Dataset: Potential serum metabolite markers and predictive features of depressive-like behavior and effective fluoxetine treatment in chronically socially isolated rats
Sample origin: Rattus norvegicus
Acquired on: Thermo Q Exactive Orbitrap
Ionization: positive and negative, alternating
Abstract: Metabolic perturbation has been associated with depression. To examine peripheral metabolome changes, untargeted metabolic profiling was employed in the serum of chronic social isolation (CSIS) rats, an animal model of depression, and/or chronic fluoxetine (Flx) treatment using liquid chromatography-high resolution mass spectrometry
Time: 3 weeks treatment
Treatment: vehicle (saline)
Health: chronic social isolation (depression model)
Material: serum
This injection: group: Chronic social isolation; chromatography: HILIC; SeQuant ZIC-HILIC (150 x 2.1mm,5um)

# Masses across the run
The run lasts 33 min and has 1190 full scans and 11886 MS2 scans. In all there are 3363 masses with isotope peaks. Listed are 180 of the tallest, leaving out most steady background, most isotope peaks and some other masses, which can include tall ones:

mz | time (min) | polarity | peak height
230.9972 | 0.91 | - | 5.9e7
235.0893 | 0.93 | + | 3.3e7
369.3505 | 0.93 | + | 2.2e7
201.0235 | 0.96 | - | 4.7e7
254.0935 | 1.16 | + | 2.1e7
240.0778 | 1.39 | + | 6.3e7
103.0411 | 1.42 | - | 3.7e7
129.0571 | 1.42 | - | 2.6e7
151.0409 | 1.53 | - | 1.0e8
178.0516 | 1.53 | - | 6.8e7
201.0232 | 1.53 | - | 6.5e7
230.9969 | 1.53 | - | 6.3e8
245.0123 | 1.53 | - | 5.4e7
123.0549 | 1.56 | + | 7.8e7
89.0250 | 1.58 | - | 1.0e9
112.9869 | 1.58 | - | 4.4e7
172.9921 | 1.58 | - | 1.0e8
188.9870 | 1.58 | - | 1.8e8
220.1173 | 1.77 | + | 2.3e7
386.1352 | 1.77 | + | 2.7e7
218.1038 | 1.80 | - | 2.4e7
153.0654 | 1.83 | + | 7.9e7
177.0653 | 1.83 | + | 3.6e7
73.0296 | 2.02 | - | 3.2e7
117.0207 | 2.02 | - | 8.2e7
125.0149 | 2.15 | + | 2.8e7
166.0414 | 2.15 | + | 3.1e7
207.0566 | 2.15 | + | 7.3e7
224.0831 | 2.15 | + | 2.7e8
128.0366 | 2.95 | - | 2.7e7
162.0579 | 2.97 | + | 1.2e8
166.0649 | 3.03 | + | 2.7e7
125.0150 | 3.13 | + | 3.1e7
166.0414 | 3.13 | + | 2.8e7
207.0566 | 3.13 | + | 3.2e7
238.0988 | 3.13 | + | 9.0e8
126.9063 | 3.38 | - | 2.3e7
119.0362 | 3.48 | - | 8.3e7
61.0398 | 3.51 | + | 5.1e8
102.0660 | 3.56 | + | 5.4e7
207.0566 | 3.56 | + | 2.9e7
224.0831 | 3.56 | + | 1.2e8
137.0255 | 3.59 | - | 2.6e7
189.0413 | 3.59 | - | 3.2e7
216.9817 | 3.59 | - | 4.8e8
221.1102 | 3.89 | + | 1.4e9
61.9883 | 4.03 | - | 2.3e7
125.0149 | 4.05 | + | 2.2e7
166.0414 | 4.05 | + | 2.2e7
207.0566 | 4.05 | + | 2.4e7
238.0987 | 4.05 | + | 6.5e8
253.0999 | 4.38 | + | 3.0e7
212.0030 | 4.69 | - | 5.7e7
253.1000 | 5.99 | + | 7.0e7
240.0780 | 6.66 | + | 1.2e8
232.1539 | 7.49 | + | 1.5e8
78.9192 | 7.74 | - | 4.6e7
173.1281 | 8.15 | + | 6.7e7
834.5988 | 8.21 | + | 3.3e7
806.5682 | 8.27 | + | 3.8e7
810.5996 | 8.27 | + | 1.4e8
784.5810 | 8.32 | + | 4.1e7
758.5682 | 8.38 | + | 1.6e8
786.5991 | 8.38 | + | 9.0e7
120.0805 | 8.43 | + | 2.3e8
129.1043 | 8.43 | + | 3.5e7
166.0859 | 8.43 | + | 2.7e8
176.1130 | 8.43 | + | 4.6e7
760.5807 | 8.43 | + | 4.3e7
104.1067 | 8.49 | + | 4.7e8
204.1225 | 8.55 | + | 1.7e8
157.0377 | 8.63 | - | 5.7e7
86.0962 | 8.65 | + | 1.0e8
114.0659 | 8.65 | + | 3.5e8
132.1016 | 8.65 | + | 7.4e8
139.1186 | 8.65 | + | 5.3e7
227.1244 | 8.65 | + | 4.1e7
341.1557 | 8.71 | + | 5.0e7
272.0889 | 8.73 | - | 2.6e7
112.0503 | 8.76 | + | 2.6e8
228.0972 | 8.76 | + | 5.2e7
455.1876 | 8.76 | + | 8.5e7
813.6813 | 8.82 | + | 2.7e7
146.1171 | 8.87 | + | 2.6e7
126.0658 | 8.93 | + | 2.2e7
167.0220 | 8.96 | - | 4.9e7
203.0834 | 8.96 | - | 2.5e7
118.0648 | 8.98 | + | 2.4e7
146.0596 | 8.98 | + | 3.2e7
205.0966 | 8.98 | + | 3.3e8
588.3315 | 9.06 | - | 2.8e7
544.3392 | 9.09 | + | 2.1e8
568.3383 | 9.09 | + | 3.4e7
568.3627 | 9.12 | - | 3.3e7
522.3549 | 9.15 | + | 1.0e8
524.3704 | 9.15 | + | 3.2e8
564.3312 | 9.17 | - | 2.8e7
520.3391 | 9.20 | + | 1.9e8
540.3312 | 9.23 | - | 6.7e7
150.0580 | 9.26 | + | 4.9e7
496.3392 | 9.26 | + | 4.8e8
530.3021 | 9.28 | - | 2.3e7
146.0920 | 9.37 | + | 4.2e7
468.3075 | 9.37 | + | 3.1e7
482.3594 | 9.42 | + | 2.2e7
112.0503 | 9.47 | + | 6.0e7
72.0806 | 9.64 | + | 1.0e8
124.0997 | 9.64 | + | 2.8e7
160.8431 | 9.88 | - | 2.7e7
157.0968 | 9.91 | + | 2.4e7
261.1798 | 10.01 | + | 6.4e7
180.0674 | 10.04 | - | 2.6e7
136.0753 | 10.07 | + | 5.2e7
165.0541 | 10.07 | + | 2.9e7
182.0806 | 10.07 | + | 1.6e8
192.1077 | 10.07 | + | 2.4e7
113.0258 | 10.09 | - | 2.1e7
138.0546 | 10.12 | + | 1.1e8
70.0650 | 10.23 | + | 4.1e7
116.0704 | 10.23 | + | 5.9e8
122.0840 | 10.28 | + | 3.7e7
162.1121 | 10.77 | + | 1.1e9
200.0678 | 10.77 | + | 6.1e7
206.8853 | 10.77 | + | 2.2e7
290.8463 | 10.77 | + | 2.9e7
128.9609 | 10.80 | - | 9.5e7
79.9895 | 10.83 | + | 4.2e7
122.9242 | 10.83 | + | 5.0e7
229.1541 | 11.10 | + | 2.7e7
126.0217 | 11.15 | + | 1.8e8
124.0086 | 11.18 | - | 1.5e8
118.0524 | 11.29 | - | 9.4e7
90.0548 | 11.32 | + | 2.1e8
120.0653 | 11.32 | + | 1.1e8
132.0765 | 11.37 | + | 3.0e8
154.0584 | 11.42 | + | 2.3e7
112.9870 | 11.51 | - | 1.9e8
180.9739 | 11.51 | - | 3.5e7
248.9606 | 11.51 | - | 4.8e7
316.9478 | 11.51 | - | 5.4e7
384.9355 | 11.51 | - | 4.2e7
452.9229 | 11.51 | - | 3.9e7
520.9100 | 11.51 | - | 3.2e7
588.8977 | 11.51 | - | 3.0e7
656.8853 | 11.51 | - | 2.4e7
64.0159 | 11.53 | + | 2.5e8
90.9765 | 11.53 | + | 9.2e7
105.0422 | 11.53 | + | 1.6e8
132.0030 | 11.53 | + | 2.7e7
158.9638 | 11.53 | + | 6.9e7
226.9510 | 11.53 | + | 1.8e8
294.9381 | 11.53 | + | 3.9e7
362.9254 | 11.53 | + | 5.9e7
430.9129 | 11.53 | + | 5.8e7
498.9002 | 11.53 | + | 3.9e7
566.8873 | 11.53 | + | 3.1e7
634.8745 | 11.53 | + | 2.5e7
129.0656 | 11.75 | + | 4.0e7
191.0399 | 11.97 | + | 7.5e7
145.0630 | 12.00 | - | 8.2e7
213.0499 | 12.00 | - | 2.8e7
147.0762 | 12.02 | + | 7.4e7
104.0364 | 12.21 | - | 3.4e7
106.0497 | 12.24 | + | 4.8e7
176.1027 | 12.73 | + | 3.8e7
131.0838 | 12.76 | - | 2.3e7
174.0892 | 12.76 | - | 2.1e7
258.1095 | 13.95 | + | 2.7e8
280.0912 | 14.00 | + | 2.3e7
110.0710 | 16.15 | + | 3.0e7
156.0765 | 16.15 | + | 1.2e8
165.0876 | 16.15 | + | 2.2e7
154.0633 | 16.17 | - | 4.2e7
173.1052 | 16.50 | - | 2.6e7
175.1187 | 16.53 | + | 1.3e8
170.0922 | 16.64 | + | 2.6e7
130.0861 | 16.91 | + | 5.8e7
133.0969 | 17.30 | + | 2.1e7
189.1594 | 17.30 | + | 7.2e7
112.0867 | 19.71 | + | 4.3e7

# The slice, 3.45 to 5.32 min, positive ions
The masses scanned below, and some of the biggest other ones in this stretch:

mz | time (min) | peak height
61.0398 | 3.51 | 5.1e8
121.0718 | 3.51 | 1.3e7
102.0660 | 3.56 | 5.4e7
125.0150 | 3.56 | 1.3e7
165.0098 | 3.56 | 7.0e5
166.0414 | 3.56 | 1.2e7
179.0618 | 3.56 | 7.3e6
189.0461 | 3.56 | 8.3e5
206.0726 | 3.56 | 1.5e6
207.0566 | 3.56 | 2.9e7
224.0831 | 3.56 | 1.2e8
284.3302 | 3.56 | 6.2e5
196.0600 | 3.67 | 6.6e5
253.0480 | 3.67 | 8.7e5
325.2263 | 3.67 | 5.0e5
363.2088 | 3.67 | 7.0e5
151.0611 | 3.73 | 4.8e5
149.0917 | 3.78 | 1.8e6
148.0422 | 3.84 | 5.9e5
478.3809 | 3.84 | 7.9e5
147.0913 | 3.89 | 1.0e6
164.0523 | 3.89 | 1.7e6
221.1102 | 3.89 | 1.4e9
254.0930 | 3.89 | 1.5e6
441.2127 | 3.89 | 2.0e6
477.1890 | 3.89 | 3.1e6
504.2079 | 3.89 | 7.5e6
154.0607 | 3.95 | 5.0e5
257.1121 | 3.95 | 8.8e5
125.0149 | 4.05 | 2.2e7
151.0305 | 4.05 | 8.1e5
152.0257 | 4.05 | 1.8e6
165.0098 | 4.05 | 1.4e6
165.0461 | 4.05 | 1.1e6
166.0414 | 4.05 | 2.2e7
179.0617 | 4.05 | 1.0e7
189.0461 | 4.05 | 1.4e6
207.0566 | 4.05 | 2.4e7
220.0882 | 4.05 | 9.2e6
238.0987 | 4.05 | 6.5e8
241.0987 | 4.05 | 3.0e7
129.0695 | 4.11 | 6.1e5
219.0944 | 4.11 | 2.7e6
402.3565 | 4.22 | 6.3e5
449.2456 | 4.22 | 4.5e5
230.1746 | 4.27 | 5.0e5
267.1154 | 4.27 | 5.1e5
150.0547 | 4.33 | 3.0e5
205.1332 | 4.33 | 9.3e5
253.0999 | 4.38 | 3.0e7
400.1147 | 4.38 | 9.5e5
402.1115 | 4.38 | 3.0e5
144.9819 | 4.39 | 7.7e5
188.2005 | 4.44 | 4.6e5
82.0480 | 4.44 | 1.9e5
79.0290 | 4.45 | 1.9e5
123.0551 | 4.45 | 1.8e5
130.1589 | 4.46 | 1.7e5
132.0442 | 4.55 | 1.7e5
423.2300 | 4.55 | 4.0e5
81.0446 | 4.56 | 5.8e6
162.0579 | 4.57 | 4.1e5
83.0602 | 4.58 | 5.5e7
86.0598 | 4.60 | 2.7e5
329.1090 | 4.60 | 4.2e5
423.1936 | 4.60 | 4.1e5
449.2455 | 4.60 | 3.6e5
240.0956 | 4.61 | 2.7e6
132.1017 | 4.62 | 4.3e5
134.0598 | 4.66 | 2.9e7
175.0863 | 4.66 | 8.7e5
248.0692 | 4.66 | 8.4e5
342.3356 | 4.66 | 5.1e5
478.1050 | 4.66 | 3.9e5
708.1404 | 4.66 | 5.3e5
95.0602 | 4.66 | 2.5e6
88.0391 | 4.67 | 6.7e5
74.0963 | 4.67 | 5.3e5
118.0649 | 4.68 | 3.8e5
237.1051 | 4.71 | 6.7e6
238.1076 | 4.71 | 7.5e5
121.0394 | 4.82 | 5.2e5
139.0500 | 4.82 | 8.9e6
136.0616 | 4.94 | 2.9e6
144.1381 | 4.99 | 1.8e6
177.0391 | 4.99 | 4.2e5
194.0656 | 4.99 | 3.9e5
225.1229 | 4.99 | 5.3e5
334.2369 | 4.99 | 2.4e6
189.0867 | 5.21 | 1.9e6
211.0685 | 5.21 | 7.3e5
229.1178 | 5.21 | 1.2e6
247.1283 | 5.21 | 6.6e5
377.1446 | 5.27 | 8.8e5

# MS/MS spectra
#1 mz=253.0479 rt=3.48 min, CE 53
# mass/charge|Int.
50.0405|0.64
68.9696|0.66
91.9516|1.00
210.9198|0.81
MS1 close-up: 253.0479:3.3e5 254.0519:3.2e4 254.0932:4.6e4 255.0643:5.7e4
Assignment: Likely inorganic or metal-containing ion.

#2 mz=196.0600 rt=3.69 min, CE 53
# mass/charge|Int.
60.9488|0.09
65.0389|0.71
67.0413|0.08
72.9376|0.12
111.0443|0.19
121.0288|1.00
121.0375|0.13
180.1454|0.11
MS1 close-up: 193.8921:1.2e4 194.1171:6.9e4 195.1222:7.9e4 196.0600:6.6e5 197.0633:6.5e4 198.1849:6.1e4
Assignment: The ion is C9H10NO4+.
Annotated peaks:
65.0389 C5H5+
111.0443 C6H7O2+
121.0288 C7H5O2+

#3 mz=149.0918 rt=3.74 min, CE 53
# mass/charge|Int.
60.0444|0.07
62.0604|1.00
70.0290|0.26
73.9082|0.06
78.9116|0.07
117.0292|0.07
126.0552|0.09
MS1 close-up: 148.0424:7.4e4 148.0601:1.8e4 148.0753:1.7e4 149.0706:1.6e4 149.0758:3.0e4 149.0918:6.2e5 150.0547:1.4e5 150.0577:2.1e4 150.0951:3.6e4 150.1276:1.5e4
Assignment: The ion is C5H13N2O3+.
Annotated peaks:
60.0444 C2H6NO+
62.0604 C2H8NO+
70.0290 C3H4NO+
Chance of each structure for C5H12N2O3 [M+H]+:
0.08 O-(2-Aminoethyl)-serine, NCCOCC(N)C(=O)O
0.04 3-(2-hydroxyethyl)-1-methoxy-1-methylurea, CON(C)C(=O)NCCO
0.03 1,3-bis(2-hydroxyethyl)urea, O=C(NCCO)NCCO
0.85 none of these

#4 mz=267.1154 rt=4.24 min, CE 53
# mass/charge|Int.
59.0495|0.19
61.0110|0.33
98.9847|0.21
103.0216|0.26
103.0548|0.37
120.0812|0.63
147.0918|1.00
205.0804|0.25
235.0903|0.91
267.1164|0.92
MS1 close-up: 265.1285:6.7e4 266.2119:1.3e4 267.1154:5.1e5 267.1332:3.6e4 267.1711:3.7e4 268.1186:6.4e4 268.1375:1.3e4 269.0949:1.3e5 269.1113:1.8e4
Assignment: Likely formula C13H18N2O2S ([M+H]+, ion C13H19N2O2S+). Likely class: Benzene and substituted derivatives.
Annotated peaks:
59.0495 C3H7O+
61.0110 C2H5S+
103.0216 C4H7OS+
103.0548 C8H7+
120.0812 C8H10N+
147.0918 C9H11N2+
205.0804 C11H13N2S+
235.0903 C12H15N2OS+
267.1164 precursor

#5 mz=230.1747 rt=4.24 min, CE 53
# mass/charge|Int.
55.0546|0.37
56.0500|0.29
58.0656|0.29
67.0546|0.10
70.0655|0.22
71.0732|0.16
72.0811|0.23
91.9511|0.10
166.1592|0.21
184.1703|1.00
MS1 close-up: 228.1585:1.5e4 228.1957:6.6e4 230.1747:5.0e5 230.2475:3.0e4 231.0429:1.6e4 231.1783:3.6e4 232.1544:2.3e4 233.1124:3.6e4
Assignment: Likely formula C12H23NO3 ([M+H]+, ion C12H24NO3+). Likely class: Carboxylic acids and derivatives.
Annotated peaks:
55.0546 C4H7+
56.0500 C3H6N+
58.0656 C3H8N+
67.0546 C5H7+
70.0655 C4H8N+
72.0811 C4H10N+
166.1592 C11H20N+
184.1703 C11H22NO+

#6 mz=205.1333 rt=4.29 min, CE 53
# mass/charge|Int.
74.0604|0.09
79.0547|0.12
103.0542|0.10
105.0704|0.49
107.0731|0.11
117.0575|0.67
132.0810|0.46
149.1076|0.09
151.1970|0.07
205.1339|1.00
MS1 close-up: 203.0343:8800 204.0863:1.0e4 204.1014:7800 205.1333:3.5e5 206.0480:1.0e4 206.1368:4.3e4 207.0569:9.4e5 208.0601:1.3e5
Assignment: Likely formula C12H16N2O ([M+H]+, ion C12H17N2O+). Likely class: Benzene and substituted derivatives.
Annotated peaks:
74.0604 C3H8NO+
79.0547 C6H7+
103.0542 C8H7+
105.0704 C8H9+
117.0575 C8H7N+•
132.0810 C9H10N+
149.1076 C9H13N2+
205.1339 precursor

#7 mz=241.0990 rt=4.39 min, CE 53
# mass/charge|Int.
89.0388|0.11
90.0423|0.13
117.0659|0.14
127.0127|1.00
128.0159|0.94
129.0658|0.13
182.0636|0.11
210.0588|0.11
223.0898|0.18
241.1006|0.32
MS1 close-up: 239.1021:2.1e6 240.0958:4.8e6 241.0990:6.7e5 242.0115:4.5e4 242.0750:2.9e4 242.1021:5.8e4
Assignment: Probably not a sample metabolite as such: iron adduct ion, FeC10H21N2O+. This scan alone may not settle the call.

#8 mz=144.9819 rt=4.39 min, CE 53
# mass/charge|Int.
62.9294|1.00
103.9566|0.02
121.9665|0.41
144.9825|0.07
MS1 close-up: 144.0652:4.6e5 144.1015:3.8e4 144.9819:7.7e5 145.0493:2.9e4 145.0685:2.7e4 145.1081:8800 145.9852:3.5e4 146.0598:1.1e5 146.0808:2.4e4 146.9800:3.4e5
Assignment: Likely inorganic or metal-containing ion.

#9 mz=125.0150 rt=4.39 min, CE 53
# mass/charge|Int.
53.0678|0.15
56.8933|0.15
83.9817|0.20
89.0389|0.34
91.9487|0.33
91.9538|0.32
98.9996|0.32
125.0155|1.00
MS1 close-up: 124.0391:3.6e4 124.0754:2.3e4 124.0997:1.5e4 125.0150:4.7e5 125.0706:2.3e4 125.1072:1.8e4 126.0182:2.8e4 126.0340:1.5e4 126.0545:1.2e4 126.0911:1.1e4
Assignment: The ion is C7H6Cl+. This scan alone may not settle the call.

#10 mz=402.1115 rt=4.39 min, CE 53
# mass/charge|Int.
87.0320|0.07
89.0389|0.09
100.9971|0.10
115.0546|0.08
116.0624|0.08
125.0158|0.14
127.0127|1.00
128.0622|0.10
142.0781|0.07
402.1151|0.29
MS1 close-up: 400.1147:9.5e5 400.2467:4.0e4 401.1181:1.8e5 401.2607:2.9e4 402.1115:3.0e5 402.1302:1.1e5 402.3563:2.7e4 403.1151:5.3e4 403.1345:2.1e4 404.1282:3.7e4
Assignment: No confident match or formula.

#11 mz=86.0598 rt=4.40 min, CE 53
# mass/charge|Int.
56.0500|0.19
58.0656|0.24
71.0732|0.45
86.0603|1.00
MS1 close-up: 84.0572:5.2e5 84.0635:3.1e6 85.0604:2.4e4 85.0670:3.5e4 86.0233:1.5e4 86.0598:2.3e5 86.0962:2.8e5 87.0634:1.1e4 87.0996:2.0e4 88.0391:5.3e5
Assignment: Likely formula C4H7NO ([M+H]+, ion C4H8NO+). The spectrum may be mixed.

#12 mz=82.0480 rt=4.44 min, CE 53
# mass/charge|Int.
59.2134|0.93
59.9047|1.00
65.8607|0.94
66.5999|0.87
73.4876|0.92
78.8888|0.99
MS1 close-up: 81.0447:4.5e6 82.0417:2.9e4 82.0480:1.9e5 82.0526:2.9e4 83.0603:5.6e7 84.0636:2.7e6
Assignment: The ion is C4H5N2+. What was isolated is the M+1 isotope of that ion.

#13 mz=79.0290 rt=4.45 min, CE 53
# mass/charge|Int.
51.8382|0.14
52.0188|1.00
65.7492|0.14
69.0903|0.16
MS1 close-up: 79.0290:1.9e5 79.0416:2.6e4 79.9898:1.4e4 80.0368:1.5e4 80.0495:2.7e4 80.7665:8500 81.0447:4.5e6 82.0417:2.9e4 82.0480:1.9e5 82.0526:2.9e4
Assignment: Likely formula C4H2N2 ([M+H]+, ion C4H3N2+). This scan alone may not settle the call.
Annotated peaks:
52.0188 C3H2N+

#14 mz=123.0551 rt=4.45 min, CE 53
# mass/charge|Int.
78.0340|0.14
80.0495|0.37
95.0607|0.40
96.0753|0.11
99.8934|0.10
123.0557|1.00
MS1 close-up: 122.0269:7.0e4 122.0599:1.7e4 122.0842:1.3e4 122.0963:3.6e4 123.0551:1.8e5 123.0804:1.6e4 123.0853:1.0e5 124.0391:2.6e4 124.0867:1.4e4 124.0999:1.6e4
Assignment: Likely formula C6H6N2O ([M+H]+, ion C6H7N2O+).
Annotated peaks:
78.0340 C5H4N+
80.0495 C5H6N+
95.0607 C5H7N2+
123.0557 precursor

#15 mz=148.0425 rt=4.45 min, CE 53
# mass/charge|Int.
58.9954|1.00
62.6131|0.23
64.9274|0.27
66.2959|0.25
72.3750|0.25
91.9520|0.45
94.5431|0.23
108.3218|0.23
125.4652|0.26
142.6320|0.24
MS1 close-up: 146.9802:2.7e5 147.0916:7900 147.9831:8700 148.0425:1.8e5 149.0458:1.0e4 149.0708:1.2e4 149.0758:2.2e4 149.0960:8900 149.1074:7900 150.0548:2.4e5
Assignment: Tentative composition C5H10NO2S+. Much of the strong signal is not assigned to this ion.

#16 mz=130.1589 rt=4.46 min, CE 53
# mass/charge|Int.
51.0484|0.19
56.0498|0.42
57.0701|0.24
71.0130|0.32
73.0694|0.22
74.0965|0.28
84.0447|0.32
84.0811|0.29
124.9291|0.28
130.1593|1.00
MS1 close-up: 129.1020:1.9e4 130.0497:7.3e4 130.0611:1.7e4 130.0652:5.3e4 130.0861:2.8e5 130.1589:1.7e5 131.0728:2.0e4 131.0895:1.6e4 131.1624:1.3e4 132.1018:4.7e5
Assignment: The ion is C8H20N+. The spectrum may be mixed.

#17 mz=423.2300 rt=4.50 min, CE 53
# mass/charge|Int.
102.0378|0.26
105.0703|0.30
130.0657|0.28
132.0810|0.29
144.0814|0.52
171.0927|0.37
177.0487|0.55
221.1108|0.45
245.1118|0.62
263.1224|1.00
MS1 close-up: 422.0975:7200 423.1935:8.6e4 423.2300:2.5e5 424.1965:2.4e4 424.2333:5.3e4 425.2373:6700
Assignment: Tentative formulas, best first: C22H35N2O4S+ 0.73. Top candidate: [M+H]+ of C22H34N2O4S. Assuming C22H35N2O4S+: assigned ions: 263.1224 C14H19N2OS+, 245.1118 C14H17N2S+, 221.1108 C12H17N2S+, 177.0487 C9H9N2S+, 171.0927 C11H11N2+, 144.0814 C10H10N+, 132.0810 C9H10N+, 130.0657 C9H8N+, 105.0703 C8H9+, 102.0378 C4H8NS+.

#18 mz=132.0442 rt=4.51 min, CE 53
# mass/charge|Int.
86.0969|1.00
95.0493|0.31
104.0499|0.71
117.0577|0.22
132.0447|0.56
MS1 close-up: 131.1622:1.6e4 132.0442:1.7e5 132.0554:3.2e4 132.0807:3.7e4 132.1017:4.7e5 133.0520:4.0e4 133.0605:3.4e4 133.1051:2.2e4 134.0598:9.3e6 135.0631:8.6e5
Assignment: The ion is C8H6NO+. Another ion of the same compound would help confirm this. Much of the strong signal is not assigned to this ion. The spectrum may be mixed.

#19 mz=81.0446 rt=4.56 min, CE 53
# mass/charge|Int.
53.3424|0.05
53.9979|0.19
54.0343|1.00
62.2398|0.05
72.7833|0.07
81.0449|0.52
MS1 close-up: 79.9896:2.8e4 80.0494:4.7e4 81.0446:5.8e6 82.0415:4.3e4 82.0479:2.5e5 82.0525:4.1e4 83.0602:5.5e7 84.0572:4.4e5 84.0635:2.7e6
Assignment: Likely formula C4H4N2 ([M+H]+, ion C4H5N2+).
Annotated peaks:
54.0343 C3H4N+
81.0449 precursor
Chance of each structure for C4H4N2 [M+H]+:
0.29 Pyrimidine, c1cncnc1
0.07 Pyridazine, c1ccnnc1
0.07 Pyrazine, c1cnccn1
0.57 none of these

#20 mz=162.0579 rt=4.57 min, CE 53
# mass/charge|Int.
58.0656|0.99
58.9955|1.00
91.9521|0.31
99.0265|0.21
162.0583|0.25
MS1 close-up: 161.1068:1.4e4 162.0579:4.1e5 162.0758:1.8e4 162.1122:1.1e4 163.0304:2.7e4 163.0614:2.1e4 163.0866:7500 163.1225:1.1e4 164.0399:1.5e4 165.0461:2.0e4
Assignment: Likely formula C6H11NO2S ([M+H]+, ion C6H12NO2S+). Likely class: Carboxylic acids and derivatives.
Annotated peaks:
58.0656 C3H8N+
58.9955 C2H3S+
99.0265 C5H7S+
162.0583 precursor
Chance of each structure for C6H11NO2S [M+H]+:
0.11 CC1(C)NC(C(=O)O)CS1
0.10 2-ethyl-1,3-thiazolidine-4-carboxylic acid, CCC1NC(C(=O)O)CS1
0.03 allyl cysteine, C=CCNC(CS)C(=O)O
0.76 none of these

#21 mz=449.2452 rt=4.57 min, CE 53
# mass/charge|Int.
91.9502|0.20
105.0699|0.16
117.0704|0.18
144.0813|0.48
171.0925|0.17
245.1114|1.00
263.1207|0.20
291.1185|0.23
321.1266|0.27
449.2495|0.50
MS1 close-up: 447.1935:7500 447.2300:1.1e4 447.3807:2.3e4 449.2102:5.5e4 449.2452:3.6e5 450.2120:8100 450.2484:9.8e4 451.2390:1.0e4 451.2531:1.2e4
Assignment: Tentative formulas, best first: C24H37N2O4S+ 0.11.

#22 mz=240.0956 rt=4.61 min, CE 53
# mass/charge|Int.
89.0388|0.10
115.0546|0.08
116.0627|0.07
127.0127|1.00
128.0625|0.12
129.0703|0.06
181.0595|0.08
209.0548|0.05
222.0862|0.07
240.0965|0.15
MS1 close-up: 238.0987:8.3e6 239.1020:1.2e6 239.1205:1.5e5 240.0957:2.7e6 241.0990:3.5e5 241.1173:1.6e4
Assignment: The ion is C13H17ClNO+. What was isolated is the M+2 isotope of that ion.

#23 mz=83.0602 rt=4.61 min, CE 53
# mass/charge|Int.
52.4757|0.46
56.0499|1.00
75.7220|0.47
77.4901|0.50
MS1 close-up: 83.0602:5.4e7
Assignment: The ion is C4H7N2+. This scan alone may not settle the call. Much of the strong signal is not assigned to this ion.

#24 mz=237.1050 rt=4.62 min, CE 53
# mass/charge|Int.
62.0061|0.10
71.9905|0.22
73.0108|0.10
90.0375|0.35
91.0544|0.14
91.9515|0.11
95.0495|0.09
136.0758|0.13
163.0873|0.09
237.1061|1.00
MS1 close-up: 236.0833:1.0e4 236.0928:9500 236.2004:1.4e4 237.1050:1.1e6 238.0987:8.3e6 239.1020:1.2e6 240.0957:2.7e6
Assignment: Tentatively 4-(5,6-dihydro-4H-1,3-thiazin-2-ylamino)-3,5-dimethylphenol, Cc1cc(O)cc(C)c1NC1=NCCCS1 or a related isomer (C12H16N2OS, [M+H]+).
Annotated peaks:
62.0061 CH4NS+
71.9905 C2H2NS+
73.0108 C3H5S+
90.0375 C3H8NS+
91.0544 C7H7+
95.0495 C6H7O+
136.0758 C8H10NO+
163.0873 C9H11N2O+
237.1061 precursor
Chance of each structure for C12H16N2OS [M+H]+:
0.41 4-(5,6-dihydro-4H-1,3-thiazin-2-ylamino)-3,5-dimethylphenol, Cc1cc(O)cc(C)c1NC1=NCCCS1
0.14 3-(5,6-dihydro-4H-1,3-thiazin-2-ylamino)-2,4-dimethylphenol, Cc1ccc(O)c(C)c1NC1=NCCCS1
0.45 none of these

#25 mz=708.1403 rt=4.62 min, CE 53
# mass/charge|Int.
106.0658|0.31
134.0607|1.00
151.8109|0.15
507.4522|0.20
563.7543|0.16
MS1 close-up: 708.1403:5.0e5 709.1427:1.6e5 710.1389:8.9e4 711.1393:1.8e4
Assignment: Tentative formulas, best first: C30H30NO19+ 0.39; C41H27NO9P+ 0.19.

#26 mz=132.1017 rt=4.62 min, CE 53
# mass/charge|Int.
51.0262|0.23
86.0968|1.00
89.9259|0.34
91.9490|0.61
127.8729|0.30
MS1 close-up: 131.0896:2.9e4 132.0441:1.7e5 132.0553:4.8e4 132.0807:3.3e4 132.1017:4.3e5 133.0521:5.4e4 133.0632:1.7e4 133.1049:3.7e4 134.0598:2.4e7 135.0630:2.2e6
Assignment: Likely formula C6H13NO2 ([M+H]+, ion C6H14NO2+).

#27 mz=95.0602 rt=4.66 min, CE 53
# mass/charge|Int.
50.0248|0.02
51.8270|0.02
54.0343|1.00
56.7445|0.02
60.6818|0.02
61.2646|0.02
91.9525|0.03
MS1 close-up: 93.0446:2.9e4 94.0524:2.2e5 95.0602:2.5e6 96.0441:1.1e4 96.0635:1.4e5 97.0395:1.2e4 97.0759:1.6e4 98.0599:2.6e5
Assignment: The ion is C5H7N2+. May be an in-source fragment.
Annotated peaks:
54.0343 C3H4N+

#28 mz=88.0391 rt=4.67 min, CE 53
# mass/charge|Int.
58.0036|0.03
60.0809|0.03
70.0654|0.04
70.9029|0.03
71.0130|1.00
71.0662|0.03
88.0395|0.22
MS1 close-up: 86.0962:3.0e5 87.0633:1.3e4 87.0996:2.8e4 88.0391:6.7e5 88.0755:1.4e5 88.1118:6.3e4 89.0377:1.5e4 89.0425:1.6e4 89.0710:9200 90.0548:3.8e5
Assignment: The ion is C3H6NO2+.
Annotated peaks:
71.0130 C3H3O2+
88.0395 precursor

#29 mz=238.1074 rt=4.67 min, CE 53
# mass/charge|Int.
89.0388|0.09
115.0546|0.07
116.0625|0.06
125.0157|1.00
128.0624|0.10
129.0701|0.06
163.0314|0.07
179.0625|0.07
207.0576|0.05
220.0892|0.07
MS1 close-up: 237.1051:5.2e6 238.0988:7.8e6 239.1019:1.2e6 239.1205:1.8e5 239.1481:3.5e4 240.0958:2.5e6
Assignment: Unknown. The spectrum may be mixed.

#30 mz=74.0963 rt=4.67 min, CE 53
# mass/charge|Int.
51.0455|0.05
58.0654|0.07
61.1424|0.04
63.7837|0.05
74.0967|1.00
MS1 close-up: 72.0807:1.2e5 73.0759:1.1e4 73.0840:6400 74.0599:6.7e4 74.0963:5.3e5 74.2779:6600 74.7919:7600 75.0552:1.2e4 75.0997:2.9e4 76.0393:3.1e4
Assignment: The ion is C4H12N+. This scan alone may not settle the call.

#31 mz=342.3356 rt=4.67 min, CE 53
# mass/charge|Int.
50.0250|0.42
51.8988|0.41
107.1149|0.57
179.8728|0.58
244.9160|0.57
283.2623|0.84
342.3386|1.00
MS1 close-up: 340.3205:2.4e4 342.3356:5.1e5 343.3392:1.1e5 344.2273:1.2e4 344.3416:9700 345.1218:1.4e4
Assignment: Tentative composition C21H44NO2+. This scan alone may not settle the call.

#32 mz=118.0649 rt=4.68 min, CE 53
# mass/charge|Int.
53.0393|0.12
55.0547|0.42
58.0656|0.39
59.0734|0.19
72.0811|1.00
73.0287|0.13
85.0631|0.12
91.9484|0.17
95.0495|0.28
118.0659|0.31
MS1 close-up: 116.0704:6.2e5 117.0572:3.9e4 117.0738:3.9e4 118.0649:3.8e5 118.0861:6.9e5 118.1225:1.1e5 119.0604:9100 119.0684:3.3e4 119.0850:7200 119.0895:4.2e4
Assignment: The ion is C8H8N+. Much of the strong signal is not assigned to this ion. The spectrum may be mixed.

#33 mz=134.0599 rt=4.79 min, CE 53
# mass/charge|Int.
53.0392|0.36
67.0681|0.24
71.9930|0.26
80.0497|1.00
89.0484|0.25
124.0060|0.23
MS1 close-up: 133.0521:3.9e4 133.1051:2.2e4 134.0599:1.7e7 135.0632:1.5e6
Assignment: The ion is C8H8NO+.
Annotated peaks:
53.0392 C4H5+
80.0497 C5H6N+
Chance of each structure for C8H7NO [M+H]+:
0.17 1,3-dihydropyrrolizin-2-ylidenemethanone, O=C=C1Cc2cccn2C1
0.03 O=C1C=C2C=CN=C2CC1 (in silico)
0.80 none of these

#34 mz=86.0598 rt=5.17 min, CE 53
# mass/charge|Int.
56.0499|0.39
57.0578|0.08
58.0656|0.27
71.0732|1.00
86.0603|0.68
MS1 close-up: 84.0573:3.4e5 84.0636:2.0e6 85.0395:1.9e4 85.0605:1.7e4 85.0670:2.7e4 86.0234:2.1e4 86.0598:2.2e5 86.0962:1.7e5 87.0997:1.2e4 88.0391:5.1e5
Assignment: Likely formula C4H7NO ([M+H]+, ion C4H8NO+).

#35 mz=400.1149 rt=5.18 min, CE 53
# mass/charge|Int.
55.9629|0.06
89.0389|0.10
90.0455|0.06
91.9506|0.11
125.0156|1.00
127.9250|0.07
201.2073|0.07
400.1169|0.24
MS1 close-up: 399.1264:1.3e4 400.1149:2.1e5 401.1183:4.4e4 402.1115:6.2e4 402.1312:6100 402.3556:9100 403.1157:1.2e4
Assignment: Tentative formulas, best first: C18H23ClNO7+ 0.59; C17H23NO8P+ 0.10. Assuming C18H23ClNO7+: fragment formulas: 125.0156 C7H6Cl+, 89.0389 C7H5+.

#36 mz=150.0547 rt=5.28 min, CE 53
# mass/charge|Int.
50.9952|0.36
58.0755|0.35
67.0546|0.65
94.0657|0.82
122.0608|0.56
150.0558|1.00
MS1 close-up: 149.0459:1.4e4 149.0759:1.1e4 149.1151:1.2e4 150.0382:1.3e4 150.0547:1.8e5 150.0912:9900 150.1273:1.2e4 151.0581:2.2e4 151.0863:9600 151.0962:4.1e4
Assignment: Likely formula C8H7NO2 ([M+H]+, ion C8H8NO2+).
Annotated peaks:
67.0546 C5H7+
94.0657 C6H8N+
122.0608 C7H8NO+
150.0558 precursor
Chance of each structure:
0.11 4,7-dihydro-3H-indole-5,6-dione, O=C1CC2=C(CC1=O)N=CC2 as [M+H]+
0.06 Pyridoxal, Cc1ncc(CO)c(C=O)c1O as [M+H-H2O]+
0.05 4-methylfuro[2,3-b]pyridin-2-ol, Cc1ccnc2oc(O)cc12 as [M+H]+
0.04 4-Hydroxymandelonitrile, N#CC(O)c1ccc(O)cc1 as [M+H]+
0.74 none of these

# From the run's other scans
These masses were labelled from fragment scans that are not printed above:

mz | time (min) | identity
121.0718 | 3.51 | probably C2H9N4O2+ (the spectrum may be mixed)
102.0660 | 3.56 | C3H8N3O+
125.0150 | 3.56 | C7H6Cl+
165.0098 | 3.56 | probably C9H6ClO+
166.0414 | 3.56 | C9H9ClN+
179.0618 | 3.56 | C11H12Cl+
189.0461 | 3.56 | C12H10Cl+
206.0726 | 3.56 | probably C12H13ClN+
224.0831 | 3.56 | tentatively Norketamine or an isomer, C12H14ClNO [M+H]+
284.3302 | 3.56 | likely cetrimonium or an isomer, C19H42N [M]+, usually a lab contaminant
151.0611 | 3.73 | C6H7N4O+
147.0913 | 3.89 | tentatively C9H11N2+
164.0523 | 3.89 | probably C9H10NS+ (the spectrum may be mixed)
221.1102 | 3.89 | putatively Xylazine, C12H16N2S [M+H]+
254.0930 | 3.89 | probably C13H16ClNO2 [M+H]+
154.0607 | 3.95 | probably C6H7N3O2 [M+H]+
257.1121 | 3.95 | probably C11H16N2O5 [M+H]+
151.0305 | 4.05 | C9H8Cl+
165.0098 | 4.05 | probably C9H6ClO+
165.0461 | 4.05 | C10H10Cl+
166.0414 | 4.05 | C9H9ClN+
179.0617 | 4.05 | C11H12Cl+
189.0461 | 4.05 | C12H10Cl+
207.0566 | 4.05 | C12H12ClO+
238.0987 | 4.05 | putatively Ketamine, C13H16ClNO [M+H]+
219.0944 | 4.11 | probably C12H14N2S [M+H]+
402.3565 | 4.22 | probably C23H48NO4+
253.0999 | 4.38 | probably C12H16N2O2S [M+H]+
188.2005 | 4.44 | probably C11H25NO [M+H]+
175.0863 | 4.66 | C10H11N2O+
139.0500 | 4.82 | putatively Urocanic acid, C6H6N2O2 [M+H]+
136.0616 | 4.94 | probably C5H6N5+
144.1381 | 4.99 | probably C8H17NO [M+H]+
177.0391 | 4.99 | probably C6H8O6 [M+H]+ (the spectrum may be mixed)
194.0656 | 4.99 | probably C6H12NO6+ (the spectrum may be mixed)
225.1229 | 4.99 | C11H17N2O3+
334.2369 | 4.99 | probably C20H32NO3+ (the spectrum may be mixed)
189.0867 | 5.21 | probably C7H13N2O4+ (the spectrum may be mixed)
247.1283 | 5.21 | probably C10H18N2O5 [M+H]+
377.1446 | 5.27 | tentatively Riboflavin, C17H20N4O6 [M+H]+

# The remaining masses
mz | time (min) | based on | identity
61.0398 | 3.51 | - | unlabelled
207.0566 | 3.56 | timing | probably [M+H-NH3]+ of the molecule that gives 224.0831 (tentatively Norketamine or an isomer)
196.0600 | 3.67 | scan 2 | C9H10NO4+
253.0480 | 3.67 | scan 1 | probably an inorganic or metal-containing ion
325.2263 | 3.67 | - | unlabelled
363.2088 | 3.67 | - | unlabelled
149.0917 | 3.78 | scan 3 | C5H13N2O3+
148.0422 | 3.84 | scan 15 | tentatively C5H10NO2S+ (the spectrum may be mixed)
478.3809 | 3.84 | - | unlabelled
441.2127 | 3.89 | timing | probably [2M+H]+ of the molecule that gives 221.1102 (putatively Xylazine)
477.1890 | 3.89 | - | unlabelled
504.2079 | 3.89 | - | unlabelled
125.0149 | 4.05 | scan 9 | probably C7H6Cl+
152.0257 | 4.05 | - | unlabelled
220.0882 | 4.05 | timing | probably [M+H-H2O]+ of the molecule that gives 238.0987 (putatively Ketamine)
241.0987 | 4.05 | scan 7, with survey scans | probably an isotope peak of 238.0987
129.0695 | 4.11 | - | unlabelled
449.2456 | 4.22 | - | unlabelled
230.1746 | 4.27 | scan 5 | probably C12H23NO3 [M+H]+
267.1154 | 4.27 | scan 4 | probably C13H18N2O2S [M+H]+
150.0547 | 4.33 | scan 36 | probably C8H7NO2 [M+H]+
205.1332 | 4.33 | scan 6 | probably C12H16N2O [M+H]+
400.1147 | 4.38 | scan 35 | unlabelled
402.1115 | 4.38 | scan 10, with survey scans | probably an isotope peak of 400.1147
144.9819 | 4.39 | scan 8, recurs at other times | probably an inorganic or metal-containing ion (perhaps background, or a peak's tail)
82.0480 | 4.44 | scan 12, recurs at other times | perhaps an isotope peak of C4H5N2+ (perhaps background, or a peak's tail)
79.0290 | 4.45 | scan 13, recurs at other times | probably C4H2N2 [M+H]+ (perhaps background, or a peak's tail)
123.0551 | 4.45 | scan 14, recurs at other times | probably C6H6N2O [M+H]+ (perhaps background, or a peak's tail)
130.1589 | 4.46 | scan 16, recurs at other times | probably C8H20N+ (the spectrum may be mixed) (perhaps background, or a peak's tail)
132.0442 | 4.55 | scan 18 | probably C8H6NO+ (the spectrum may be mixed)
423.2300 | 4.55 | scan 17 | unlabelled
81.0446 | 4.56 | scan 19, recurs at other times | probably C4H4N2 [M+H]+ (perhaps background, or a peak's tail)
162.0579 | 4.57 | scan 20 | probably C6H11NO2S [M+H]+
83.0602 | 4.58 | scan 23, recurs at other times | probably C4H7N2+ (the spectrum may be mixed) (perhaps background, or a peak's tail)
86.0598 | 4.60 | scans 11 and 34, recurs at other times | probably C4H7NO [M+H]+ (the spectrum may be mixed) (perhaps background, or a peak's tail)
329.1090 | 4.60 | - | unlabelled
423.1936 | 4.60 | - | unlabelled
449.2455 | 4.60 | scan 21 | unlabelled
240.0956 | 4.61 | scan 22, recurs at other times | perhaps an isotope peak of C13H17ClNO+ (perhaps background, or a peak's tail)
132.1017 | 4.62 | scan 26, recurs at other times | probably C6H13NO2 [M+H]+ (perhaps background, or a peak's tail)
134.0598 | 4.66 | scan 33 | C8H8NO+
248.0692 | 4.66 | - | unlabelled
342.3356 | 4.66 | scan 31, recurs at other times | tentatively C21H44NO2+ (perhaps background, or a peak's tail)
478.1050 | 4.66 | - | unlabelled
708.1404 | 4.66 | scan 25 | unlabelled
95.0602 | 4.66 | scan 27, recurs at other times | C5H7N2+ (perhaps background, or a peak's tail)
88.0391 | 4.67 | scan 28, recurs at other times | C3H6NO2+ (perhaps background, or a peak's tail)
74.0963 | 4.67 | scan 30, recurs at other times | probably C4H12N+ (perhaps background, or a peak's tail)
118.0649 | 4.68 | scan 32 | probably C8H8N+ (the spectrum may be mixed)
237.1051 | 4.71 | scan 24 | tentatively 4-(5,6-dihydro-4H-1,3-thiazin-2-ylamino)-3,5-dimethylphenol or an isomer, C12H16N2OS [M+H]+
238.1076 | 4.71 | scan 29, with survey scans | probably an isotope peak of 237.1051
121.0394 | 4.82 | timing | probably [M+H-H2O]+ of the molecule that gives 139.0500 (putatively Urocanic acid)
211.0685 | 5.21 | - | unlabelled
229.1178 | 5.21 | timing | probably [M+H-H2O]+ of the molecule that gives 247.1283 (C10H18N2O5)

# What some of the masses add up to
- At 3.56 min, 2 masses probably come from one molecule, tentatively Norketamine or an isomer (C12H14ClNO): 224.0831 [M+H]+ and 207.0566 [M+H-NH3]+.
- At 3.89 min, 2 masses probably come from one molecule, putatively Xylazine (C12H16N2S): 221.1102 [M+H]+ and 441.2127 [2M+H]+.
- At 4.05 min, 2 masses probably come from one molecule, putatively Ketamine (C13H16ClNO): 238.0987 [M+H]+ and 220.0882 [M+H-H2O]+.
- At 4.82 min, 2 masses probably come from one molecule, putatively Urocanic acid (C6H6N2O2): 139.0500 [M+H]+ and 121.0394 [M+H-H2O]+.
- At 5.21 min, 2 masses probably come from one molecule, C10H18N2O5: 247.1283 [M+H]+ and 229.1178 [M+H-H2O]+.